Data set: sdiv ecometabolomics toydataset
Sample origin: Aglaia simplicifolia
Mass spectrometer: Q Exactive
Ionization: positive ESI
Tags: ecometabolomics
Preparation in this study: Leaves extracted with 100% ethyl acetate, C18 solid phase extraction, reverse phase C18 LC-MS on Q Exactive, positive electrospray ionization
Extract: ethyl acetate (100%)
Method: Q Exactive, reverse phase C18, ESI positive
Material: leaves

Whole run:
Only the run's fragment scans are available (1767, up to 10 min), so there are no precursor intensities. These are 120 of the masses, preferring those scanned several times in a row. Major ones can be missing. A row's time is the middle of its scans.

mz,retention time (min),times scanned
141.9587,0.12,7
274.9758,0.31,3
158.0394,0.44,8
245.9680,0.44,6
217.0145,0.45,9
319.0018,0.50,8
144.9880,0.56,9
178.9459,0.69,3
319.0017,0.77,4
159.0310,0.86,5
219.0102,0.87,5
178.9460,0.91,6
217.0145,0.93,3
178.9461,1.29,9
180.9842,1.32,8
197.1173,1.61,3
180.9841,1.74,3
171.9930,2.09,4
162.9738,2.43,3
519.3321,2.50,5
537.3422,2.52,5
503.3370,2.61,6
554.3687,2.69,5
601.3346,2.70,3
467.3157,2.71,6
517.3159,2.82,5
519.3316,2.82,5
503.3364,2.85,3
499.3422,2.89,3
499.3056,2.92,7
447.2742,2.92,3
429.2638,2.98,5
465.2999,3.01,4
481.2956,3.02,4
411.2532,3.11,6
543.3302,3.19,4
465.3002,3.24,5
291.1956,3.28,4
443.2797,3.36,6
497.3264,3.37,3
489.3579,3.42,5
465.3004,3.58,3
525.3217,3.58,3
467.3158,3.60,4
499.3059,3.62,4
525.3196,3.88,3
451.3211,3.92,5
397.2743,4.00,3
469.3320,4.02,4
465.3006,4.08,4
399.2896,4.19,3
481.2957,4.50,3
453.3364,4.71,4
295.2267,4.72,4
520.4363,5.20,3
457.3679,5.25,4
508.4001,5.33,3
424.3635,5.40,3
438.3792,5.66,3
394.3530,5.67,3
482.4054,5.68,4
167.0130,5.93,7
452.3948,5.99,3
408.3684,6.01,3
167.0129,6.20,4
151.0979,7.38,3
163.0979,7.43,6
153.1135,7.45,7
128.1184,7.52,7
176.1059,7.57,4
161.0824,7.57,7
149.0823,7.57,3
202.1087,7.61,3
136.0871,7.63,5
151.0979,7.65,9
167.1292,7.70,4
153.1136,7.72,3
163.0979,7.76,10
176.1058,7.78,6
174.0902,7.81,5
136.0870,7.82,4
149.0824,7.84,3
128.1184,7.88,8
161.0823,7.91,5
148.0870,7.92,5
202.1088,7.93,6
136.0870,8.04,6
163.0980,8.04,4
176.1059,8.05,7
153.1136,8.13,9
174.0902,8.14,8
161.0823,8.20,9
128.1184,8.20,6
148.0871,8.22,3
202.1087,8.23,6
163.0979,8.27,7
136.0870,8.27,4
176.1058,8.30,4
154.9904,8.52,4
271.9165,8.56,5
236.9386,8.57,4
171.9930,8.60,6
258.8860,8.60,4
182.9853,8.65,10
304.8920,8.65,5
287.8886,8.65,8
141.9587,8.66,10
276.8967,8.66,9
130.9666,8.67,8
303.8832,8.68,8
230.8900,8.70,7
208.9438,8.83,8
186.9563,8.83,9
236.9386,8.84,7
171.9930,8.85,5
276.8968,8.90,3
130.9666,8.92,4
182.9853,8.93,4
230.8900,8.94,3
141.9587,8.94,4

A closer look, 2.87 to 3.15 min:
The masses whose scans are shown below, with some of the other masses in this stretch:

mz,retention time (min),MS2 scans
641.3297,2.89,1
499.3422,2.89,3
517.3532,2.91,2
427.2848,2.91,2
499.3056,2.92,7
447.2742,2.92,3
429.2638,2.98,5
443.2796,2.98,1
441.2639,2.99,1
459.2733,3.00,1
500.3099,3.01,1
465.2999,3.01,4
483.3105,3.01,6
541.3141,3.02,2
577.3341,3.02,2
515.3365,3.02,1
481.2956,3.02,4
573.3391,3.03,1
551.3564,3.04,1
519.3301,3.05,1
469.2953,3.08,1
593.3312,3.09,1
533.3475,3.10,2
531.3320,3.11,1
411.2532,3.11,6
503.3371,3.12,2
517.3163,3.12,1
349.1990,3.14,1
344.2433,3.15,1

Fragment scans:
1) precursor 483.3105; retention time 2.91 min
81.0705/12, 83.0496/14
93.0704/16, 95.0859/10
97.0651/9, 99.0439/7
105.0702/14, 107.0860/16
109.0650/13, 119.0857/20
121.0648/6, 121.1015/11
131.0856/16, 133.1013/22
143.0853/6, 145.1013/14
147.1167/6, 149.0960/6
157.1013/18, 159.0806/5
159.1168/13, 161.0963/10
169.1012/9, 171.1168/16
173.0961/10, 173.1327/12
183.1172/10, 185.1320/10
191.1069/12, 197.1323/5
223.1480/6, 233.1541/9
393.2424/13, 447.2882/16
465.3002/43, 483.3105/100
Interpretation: Ion formula C30H43O5+; adduct and structure open.
Peak formulas, by exact mass:
- 483.3105: precursor
- 465.3002: C30H41O4+ (loss of H2O)
- 393.2424: C26H33O3+ (loss of C4H10O2)
- 233.1541: C15H21O2+
- 223.1480: C17H19+
- 197.1323: C15H17+
- 191.1069: C12H15O2+
- 183.1172: C14H15+
- 173.1327: C13H17+
- 173.0961: C12H13O+
- 171.1168: C13H15+
- 169.1012: C13H13+
- 161.0963: C11H13O+
- 159.1168: C12H15+
- 159.0806: C11H11O+
- 157.1013: C12H13+
- 149.0960: C10H13O+
- 147.1167: C11H15+
- 145.1013: C11H13+
- 143.0853: C11H11+
- 131.0856: C10H11+
- 121.1015: C9H13+
- 121.0648: C8H9O+
- 119.0857: C9H11+
- 109.0650: C7H9O+
- 107.0860: C8H11+
- 105.0702: C8H9+
- 99.0439: C5H7O2+
- 97.0651: C6H9O+
- 95.0859: C7H11+
- 93.0704: C7H9+
- 83.0496: C5H7O+
- 81.0705: C6H9+

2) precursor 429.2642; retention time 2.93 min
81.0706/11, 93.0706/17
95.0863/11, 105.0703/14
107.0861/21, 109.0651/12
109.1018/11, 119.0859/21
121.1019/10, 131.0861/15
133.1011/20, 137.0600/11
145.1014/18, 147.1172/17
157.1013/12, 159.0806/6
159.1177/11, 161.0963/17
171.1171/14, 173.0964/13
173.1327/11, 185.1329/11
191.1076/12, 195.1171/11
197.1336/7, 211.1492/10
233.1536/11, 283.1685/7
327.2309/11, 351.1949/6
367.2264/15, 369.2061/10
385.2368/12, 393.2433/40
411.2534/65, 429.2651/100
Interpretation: Level 3: related to the [M+H-H2O]+ ion of Gitoxigenin, CC12CCC(O)CC1CCC1C2CCC2(C)C(C3=CC(=O)OC3)C(O)CC12O, with +C3H4O (+56.0262 Da). Ion formula C26H37O5+. The scaffold is a hypothesis.
Peak formulas, by exact mass:
- 429.2651: precursor
- 411.2534: C26H35O4+ (loss of H2O)
- 393.2433: C26H33O3+ (loss of 2 H2O)
- 211.1492: C16H19+
- 197.1336: C15H17+
- 195.1171: C15H15+
- 185.1329: C14H17+
- 173.1327: C13H17+
- 173.0964: C12H13O+
- 171.1171: C13H15+
- 161.0963: C11H13O+
- 159.1177: C12H15+
- 157.1013: C12H13+
- 147.1172: C11H15+
- 145.1014: C11H13+
- 131.0861: C10H11+
- 121.1019: C9H13+
- 119.0859: C9H11+
- 109.1018: C8H13+
- 107.0861: C8H11+
- 105.0703: C8H9+
- 95.0863: C7H11+
- 93.0706: C7H9+
- 81.0706: C6H9+

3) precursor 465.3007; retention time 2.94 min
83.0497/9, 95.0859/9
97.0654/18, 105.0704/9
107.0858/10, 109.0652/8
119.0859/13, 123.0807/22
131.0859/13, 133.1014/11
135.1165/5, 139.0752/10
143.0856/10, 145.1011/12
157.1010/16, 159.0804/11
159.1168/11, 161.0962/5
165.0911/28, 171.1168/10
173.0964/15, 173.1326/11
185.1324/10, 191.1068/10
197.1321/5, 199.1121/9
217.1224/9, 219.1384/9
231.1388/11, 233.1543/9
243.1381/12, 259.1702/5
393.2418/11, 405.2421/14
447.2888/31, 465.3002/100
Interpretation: Ion formula C30H41O4+; adduct and structure open.
Peak formulas, by exact mass:
- 465.3002: precursor
- 447.2888: C30H39O3+ (loss of H2O)
- 405.2421: C27H33O3+ (loss of C3H8O)
- 259.1702: C17H23O2+
- 243.1381: C16H19O2+
- 233.1543: C15H21O2+
- 231.1388: C15H19O2+
- 219.1384: C14H19O2+
- 217.1224: C14H17O2+
- 199.1121: C14H15O+
- 197.1321: C15H17+
- 191.1068: C12H15O2+
- 185.1324: C14H17+
- 173.1326: C13H17+
- 173.0964: C12H13O+
- 171.1168: C13H15+
- 165.0911: C10H13O2+
- 161.0962: C11H13O+
- 159.1168: C12H15+
- 159.0804: C11H11O+
- 157.1010: C12H13+
- 145.1011: C11H13+
- 143.0856: C11H11+
- 139.0752: C8H11O2+
- 135.1165: C10H15+
- 131.0859: C10H11+
- 123.0807: C8H11O+
- 119.0859: C9H11+
- 109.0652: C7H9O+
- 107.0858: C8H11+
- 105.0704: C8H9+
- 97.0654: C6H9O+
- 95.0859: C7H11+
- 83.0497: C5H7O+

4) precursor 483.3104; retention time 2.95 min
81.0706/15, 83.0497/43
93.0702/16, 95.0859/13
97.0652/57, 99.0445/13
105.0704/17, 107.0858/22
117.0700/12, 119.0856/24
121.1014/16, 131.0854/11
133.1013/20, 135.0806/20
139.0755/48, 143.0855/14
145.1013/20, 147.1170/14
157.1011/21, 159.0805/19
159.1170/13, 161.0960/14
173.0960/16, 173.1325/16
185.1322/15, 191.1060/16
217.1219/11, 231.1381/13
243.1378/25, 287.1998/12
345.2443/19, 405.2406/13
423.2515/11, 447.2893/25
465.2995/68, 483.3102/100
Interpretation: Ion formula C30H43O5+; adduct and structure open.
Peak formulas, by exact mass:
- 483.3102: precursor
- 465.2995: C30H41O4+ (loss of H2O)
- 447.2893: C30H39O3+ (loss of 2 H2O)
- 345.2443: C22H33O3+ (loss of C8H10O2)
- 243.1378: C16H19O2+
- 231.1381: C15H19O2+
- 185.1322: C14H17+
- 173.1325: C13H17+
- 173.0960: C12H13O+
- 161.0960: C11H13O+
- 159.1170: C12H15+
- 159.0805: C11H11O+
- 157.1011: C12H13+
- 147.1170: C11H15+
- 145.1013: C11H13+
- 143.0855: C11H11+
- 139.0755: C8H11O2+
- 135.0806: C9H11O+
- 131.0854: C10H11+
- 121.1014: C9H13+
- 119.0856: C9H11+
- 117.0700: C9H9+
- 107.0858: C8H11+
- 105.0704: C8H9+
- 99.0445: C5H7O2+
- 97.0652: C6H9O+
- 95.0859: C7H11+
- 93.0702: C7H9+
- 83.0497: C5H7O+
- 81.0706: C6H9+

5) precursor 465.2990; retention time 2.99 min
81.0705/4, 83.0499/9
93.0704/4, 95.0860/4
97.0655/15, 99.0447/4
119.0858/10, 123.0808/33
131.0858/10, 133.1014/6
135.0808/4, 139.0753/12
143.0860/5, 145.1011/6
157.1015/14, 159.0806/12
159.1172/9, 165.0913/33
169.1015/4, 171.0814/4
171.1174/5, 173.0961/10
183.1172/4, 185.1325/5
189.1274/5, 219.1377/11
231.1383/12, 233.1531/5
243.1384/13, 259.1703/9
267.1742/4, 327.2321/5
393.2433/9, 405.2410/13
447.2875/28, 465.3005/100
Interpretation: Ion formula C30H41O4+; adduct and structure open.
Peak formulas, by exact mass:
- 465.3005: precursor
- 393.2433: C26H33O3+ (loss of C4H8O)
- 327.2321: C22H31O2+ (loss of C8H10O2)
- 267.1742: C19H23O+ (loss of C11H18O3)
- 259.1703: C17H23O2+
- 243.1384: C16H19O2+
- 231.1383: C15H19O2+
- 219.1377: C14H19O2+
- 189.1274: C13H17O+
- 185.1325: C14H17+
- 183.1172: C14H15+
- 173.0961: C12H13O+
- 171.1174: C13H15+
- 171.0814: C12H11O+
- 169.1015: C13H13+
- 165.0913: C10H13O2+
- 159.1172: C12H15+
- 159.0806: C11H11O+
- 157.1015: C12H13+
- 145.1011: C11H13+
- 143.0860: C11H11+
- 139.0753: C8H11O2+
- 135.0808: C9H11O+
- 131.0858: C10H11+
- 123.0808: C8H11O+
- 119.0858: C9H11+
- 99.0447: C5H7O2+
- 97.0655: C6H9O+
- 95.0860: C7H11+
- 93.0704: C7H9+
- 83.0499: C5H7O+
- 81.0705: C6H9+

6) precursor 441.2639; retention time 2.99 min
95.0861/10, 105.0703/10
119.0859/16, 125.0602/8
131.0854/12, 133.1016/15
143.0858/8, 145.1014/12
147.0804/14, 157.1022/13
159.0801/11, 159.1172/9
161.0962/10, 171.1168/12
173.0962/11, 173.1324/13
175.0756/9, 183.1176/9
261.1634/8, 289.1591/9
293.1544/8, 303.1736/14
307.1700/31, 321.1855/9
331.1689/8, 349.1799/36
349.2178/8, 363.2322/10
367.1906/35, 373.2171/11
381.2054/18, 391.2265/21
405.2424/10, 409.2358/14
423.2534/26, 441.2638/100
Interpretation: Ion formula probably C27H37O5+.
Peak formulas, by exact mass:
- 441.2638: precursor
- 423.2534: C27H35O4+ (loss of H2O)
- 405.2424: C27H33O3+ (loss of 2 H2O)
- 391.2265: C26H31O3+
- 373.2171: C26H29O2+
- 367.1906: C23H27O4+ (loss of C4H10O)
- 363.2322: C25H31O2+ (loss of C2H6O3)
- 349.2178: C24H29O2+ (loss of C3H8O3)
- 321.1855: C22H25O2+ (loss of C5H12O3)
- 307.1700: C21H23O2+ (loss of C6H14O3)
- 293.1544: C20H21O2+ (loss of C7H16O3)
- 183.1176: C14H15+
- 175.0756: C11H11O2+
- 173.1324: C13H17+
- 173.0962: C12H13O+
- 171.1168: C13H15+
- 161.0962: C11H13O+
- 159.1172: C12H15+
- 159.0801: C11H11O+
- 157.1022: C12H13+
- 147.0804: C10H11O+
- 145.1014: C11H13+
- 143.0858: C11H11+
- 131.0854: C10H11+
- 125.0602: C7H9O2+
- 119.0859: C9H11+
- 105.0703: C8H9+
- 95.0861: C7H11+

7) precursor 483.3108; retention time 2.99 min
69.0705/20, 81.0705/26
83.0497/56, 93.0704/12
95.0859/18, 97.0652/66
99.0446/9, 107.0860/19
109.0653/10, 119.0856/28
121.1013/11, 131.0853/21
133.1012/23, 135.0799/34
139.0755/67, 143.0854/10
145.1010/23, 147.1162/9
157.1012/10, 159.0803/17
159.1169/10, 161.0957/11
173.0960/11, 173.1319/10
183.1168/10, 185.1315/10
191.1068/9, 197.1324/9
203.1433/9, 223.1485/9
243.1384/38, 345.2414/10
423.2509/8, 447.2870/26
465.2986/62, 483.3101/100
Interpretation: Ion formula C30H43O5+; adduct and structure open.
Peak formulas, by exact mass:
- 483.3101: precursor
- 243.1384: C16H19O2+
- 223.1485: C17H19+
- 203.1433: C14H19O+
- 197.1324: C15H17+
- 191.1068: C12H15O2+
- 183.1168: C14H15+
- 173.0960: C12H13O+
- 161.0957: C11H13O+
- 159.1169: C12H15+
- 159.0803: C11H11O+
- 157.1012: C12H13+
- 145.1010: C11H13+
- 143.0854: C11H11+
- 139.0755: C8H11O2+
- 135.0799: C9H11O+
- 131.0853: C10H11+
- 121.1013: C9H13+
- 119.0856: C9H11+
- 109.0653: C7H9O+
- 107.0860: C8H11+
- 99.0446: C5H7O2+
- 97.0652: C6H9O+
- 95.0859: C7H11+
- 93.0704: C7H9+
- 83.0497: C5H7O+
- 81.0705: C6H9+
- 69.0705: C5H9+

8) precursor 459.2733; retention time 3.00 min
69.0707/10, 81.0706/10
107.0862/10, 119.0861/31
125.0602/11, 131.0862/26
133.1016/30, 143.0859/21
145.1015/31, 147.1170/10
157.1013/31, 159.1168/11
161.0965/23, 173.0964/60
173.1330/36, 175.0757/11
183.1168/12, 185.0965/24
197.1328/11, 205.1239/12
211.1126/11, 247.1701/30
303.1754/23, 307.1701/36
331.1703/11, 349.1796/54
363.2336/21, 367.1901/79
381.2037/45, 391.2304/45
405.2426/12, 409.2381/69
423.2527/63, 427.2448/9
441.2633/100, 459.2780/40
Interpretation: Ion formula probably C27H39O6+.
Peak formulas, by exact mass:
- 459.2780: precursor
- 441.2633: C27H37O5+ (loss of H2O)
- 423.2527: C27H35O4+ (loss of 2 H2O)
- 409.2381: C26H33O4+
- 405.2426: C27H33O3+ (loss of 3 H2O)
- 363.2336: C25H31O2+
- 247.1701: C16H23O2+
- 211.1126: C15H15O+
- 205.1239: C13H17O2+
- 197.1328: C15H17+
- 185.0965: C13H13O+
- 183.1168: C14H15+
- 175.0757: C11H11O2+
- 173.1330: C13H17+
- 173.0964: C12H13O+
- 161.0965: C11H13O+
- 159.1168: C12H15+
- 157.1013: C12H13+
- 147.1170: C11H15+
- 145.1015: C11H13+
- 143.0859: C11H11+
- 131.0862: C10H11+
- 125.0602: C7H9O2+
- 119.0861: C9H11+
- 107.0862: C8H11+
- 81.0706: C6H9+
- 69.0707: C5H9+

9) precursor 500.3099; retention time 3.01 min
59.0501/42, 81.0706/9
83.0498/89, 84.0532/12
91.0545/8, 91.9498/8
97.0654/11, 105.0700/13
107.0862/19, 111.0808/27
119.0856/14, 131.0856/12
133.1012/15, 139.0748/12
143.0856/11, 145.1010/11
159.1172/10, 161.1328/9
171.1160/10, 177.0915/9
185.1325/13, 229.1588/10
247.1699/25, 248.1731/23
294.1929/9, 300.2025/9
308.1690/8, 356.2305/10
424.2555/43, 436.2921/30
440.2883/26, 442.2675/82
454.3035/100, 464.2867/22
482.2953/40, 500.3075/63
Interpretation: Ion formula probably C30H43O6+. What was isolated is the M+1 isotope of that ion.

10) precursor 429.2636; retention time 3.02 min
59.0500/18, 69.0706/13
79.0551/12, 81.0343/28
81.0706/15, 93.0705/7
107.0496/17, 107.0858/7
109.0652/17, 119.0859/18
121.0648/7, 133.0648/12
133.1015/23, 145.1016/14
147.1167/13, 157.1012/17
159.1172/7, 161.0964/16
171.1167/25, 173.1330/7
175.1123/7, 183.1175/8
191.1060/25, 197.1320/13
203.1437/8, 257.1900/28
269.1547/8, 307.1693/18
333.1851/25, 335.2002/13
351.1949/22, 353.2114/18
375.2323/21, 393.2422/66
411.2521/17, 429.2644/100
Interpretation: Ion formula C26H37O5+; adduct and structure open.
Peak formulas, by exact mass:
- 429.2644: precursor
- 393.2422: C26H33O3+ (loss of 2 H2O)
- 375.2323: C26H31O2+ (loss of 3 H2O)
- 353.2114: C23H29O3+ (loss of C3H8O2)
- 335.2002: C23H27O2+
- 333.1851: C23H25O2+
- 269.1547: C18H21O2+ (loss of C8H16O3)
- 257.1900: C18H25O+ (loss of C8H12O4)
- 203.1437: C14H19O+
- 183.1175: C14H15+
- 175.1123: C12H15O+
- 173.1330: C13H17+
- 171.1167: C13H15+
- 161.0964: C11H13O+
- 159.1172: C12H15+
- 157.1012: C12H13+
- 147.1167: C11H15+
- 145.1016: C11H13+
- 133.0648: C9H9O+
- 121.0648: C8H9O+
- 119.0859: C9H11+
- 109.0652: C7H9O+
- 107.0858: C8H11+
- 107.0496: C7H7O+
- 93.0705: C7H9+
- 81.0706: C6H9+
- 81.0343: C5H5O+
- 79.0551: C6H7+
- 69.0706: C5H9+
- 59.0500: C3H7O+

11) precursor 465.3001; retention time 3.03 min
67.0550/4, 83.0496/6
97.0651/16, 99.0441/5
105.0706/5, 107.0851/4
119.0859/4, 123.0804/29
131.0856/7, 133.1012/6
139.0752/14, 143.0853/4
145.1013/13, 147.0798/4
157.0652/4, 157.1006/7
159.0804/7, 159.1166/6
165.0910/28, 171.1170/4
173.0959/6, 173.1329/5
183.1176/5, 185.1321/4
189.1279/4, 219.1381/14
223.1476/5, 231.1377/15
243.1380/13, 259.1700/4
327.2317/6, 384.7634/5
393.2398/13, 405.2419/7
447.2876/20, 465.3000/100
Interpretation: Ion formula C30H41O4+; adduct and structure open.
Peak formulas, by exact mass:
- 465.3000: precursor
- 405.2419: C27H33O3+ (loss of C3H8O)
- 327.2317: C22H31O2+ (loss of C8H10O2)
- 259.1700: C17H23O2+
- 243.1380: C16H19O2+
- 231.1377: C15H19O2+
- 219.1381: C14H19O2+
- 189.1279: C13H17O+
- 185.1321: C14H17+
- 183.1176: C14H15+
- 173.1329: C13H17+
- 173.0959: C12H13O+
- 171.1170: C13H15+
- 165.0910: C10H13O2+
- 159.1166: C12H15+
- 159.0804: C11H11O+
- 157.0652: C11H9O+
- 145.1013: C11H13+
- 143.0853: C11H11+
- 139.0752: C8H11O2+
- 131.0856: C10H11+
- 123.0804: C8H11O+
- 119.0859: C9H11+
- 107.0851: C8H11+
- 105.0706: C8H9+
- 99.0441: C5H7O2+
- 97.0651: C6H9O+
- 83.0496: C5H7O+
- 67.0550: C5H7+

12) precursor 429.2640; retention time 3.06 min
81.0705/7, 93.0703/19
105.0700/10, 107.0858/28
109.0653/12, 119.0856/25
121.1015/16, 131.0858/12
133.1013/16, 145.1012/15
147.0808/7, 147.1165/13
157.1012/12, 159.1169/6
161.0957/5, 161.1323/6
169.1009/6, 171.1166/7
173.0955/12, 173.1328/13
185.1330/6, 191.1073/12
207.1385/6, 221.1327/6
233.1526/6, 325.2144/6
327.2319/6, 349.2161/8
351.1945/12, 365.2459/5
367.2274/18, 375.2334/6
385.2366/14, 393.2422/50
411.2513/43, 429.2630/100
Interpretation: Ion formula C26H37O5+; adduct and structure open.
Peak formulas, by exact mass:
- 429.2630: precursor
- 393.2422: C26H33O3+ (loss of 2 H2O)
- 375.2334: C26H31O2+ (loss of 3 H2O)
- 367.2274: C24H31O3+ (loss of C2H6O2)
- 349.2161: C24H29O2+
- 327.2319: C22H31O2+ (loss of C4H6O3)
- 221.1327: C17H17+
- 207.1385: C13H19O2+
- 191.1073: C12H15O2+
- 185.1330: C14H17+
- 173.1328: C13H17+
- 171.1166: C13H15+
- 169.1009: C13H13+
- 161.1323: C12H17+
- 161.0957: C11H13O+
- 159.1169: C12H15+
- 157.1012: C12H13+
- 147.1165: C11H15+
- 147.0808: C10H11O+
- 145.1012: C11H13+
- 131.0858: C10H11+
- 121.1015: C9H13+
- 119.0856: C9H11+
- 109.0653: C7H9O+
- 107.0858: C8H11+
- 105.0700: C8H9+
- 93.0703: C7H9+
- 81.0705: C6H9+

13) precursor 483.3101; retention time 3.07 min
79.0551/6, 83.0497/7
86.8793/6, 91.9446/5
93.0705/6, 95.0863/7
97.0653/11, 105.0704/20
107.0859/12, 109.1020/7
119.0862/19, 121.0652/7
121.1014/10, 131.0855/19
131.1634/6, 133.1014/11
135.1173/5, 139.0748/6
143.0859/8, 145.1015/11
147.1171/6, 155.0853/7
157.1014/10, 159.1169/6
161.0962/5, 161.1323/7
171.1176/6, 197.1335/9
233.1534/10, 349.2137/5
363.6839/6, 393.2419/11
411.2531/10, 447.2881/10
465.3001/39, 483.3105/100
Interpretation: Ion formula C30H43O5+; adduct and structure open. This scan alone may not settle the call.
Peak formulas, by exact mass:
- 483.3105: precursor
- 465.3001: C30H41O4+ (loss of H2O)
- 411.2531: C26H35O4+ (loss of C4H8O)
- 233.1534: C15H21O2+
- 197.1335: C15H17+
- 171.1176: C13H15+
- 161.1323: C12H17+
- 161.0962: C11H13O+
- 159.1169: C12H15+
- 157.1014: C12H13+
- 155.0853: C12H11+
- 147.1171: C11H15+
- 145.1015: C11H13+
- 143.0859: C11H11+
- 139.0748: C8H11O2+
- 135.1173: C10H15+
- 131.0855: C10H11+
- 121.1014: C9H13+
- 121.0652: C8H9O+
- 119.0862: C9H11+
- 109.1020: C8H13+
- 107.0859: C8H11+
- 105.0704: C8H9+
- 97.0653: C6H9O+
- 95.0863: C7H11+
- 93.0705: C7H9+
- 83.0497: C5H7O+
- 79.0551: C6H7+

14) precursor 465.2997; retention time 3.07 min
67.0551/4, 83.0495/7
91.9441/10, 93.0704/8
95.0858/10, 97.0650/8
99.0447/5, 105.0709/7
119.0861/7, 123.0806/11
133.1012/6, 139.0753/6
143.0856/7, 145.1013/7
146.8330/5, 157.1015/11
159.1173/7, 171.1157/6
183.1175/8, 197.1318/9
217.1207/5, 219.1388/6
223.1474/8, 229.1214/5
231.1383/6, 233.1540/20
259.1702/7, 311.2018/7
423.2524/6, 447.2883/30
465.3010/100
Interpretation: Ion formula C30H41O4+; adduct and structure open.
Peak formulas, by exact mass:
- 465.3010: precursor
- 311.2018: C21H27O2+ (loss of C9H14O2)
- 259.1702: C17H23O2+
- 233.1540: C15H21O2+
- 231.1383: C15H19O2+
- 219.1388: C14H19O2+
- 183.1175: C14H15+
- 159.1173: C12H15+
- 157.1015: C12H13+
- 145.1013: C11H13+
- 143.0856: C11H11+
- 139.0753: C8H11O2+
- 123.0806: C8H11O+
- 119.0861: C9H11+
- 105.0709: C8H9+
- 99.0447: C5H7O2+
- 97.0650: C6H9O+
- 95.0858: C7H11+
- 93.0704: C7H9+
- 83.0495: C5H7O+
- 67.0551: C5H7+

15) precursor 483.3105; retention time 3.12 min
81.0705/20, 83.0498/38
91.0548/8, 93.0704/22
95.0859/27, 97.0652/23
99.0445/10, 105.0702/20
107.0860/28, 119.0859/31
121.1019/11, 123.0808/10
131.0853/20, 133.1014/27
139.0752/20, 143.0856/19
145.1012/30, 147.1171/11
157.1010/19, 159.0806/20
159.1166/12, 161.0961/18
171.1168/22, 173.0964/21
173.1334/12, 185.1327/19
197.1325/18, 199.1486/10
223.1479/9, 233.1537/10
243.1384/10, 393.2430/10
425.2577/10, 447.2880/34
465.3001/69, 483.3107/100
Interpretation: Ion formula C30H43O5+; adduct and structure open.
Peak formulas, by exact mass:
- 483.3107: precursor
- 465.3001: C30H41O4+ (loss of H2O)
- 393.2430: C26H33O3+ (loss of C4H10O2)
- 243.1384: C16H19O2+
- 233.1537: C15H21O2+
- 223.1479: C17H19+
- 199.1486: C15H19+
- 197.1325: C15H17+
- 185.1327: C14H17+
- 173.1334: C13H17+
- 173.0964: C12H13O+
- 171.1168: C13H15+
- 161.0961: C11H13O+
- 159.1166: C12H15+
- 159.0806: C11H11O+
- 157.1010: C12H13+
- 147.1171: C11H15+
- 145.1012: C11H13+
- 143.0856: C11H11+
- 139.0752: C8H11O2+
- 131.0853: C10H11+
- 123.0808: C8H11O+
- 121.1019: C9H13+
- 119.0859: C9H11+
- 107.0860: C8H11+
- 105.0702: C8H9+
- 99.0445: C5H7O2+
- 97.0652: C6H9O+
- 95.0859: C7H11+
- 93.0704: C7H9+
- 91.0548: C7H7+
- 83.0498: C5H7O+
- 81.0705: C6H9+

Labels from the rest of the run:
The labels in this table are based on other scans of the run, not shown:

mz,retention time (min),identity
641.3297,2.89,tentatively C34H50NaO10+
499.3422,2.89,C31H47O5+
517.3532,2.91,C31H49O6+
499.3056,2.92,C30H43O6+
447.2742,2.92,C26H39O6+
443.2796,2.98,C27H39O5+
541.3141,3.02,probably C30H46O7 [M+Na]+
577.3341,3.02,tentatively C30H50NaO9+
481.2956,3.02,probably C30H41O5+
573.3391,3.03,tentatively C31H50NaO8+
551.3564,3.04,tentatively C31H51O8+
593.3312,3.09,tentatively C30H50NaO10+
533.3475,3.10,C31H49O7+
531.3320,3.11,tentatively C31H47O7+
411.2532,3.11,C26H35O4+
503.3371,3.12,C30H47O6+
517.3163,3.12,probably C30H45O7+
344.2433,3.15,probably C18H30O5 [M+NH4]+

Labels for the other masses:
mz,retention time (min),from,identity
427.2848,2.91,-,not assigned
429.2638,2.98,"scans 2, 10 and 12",C26H37O5+
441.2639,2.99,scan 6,tentatively C27H37O5+
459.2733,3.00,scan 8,tentatively C27H39O6+
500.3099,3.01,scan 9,perhaps an isotope peak of C30H43O6+
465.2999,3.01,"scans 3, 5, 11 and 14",C30H41O4+
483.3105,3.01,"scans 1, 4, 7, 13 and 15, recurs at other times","C30H43O5+ (perhaps background, or a peak's tail)"
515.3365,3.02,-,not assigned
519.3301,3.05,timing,probably [M+H]+ of the molecule that gives 541.3141 (C30H46O7)
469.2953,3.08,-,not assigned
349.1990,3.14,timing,probably [M+Na]+ of the molecule that gives 344.2433 (C18H30O5)

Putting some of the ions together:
- At 3.02 min, 2 masses probably come from one molecule, C30H46O7: 541.3141 [M+Na]+ and 519.3301 [M+H]+.
- At 3.15 min, 2 masses probably come from one molecule, C18H30O5: 344.2433 [M+NH4]+ and 349.1990 [M+Na]+.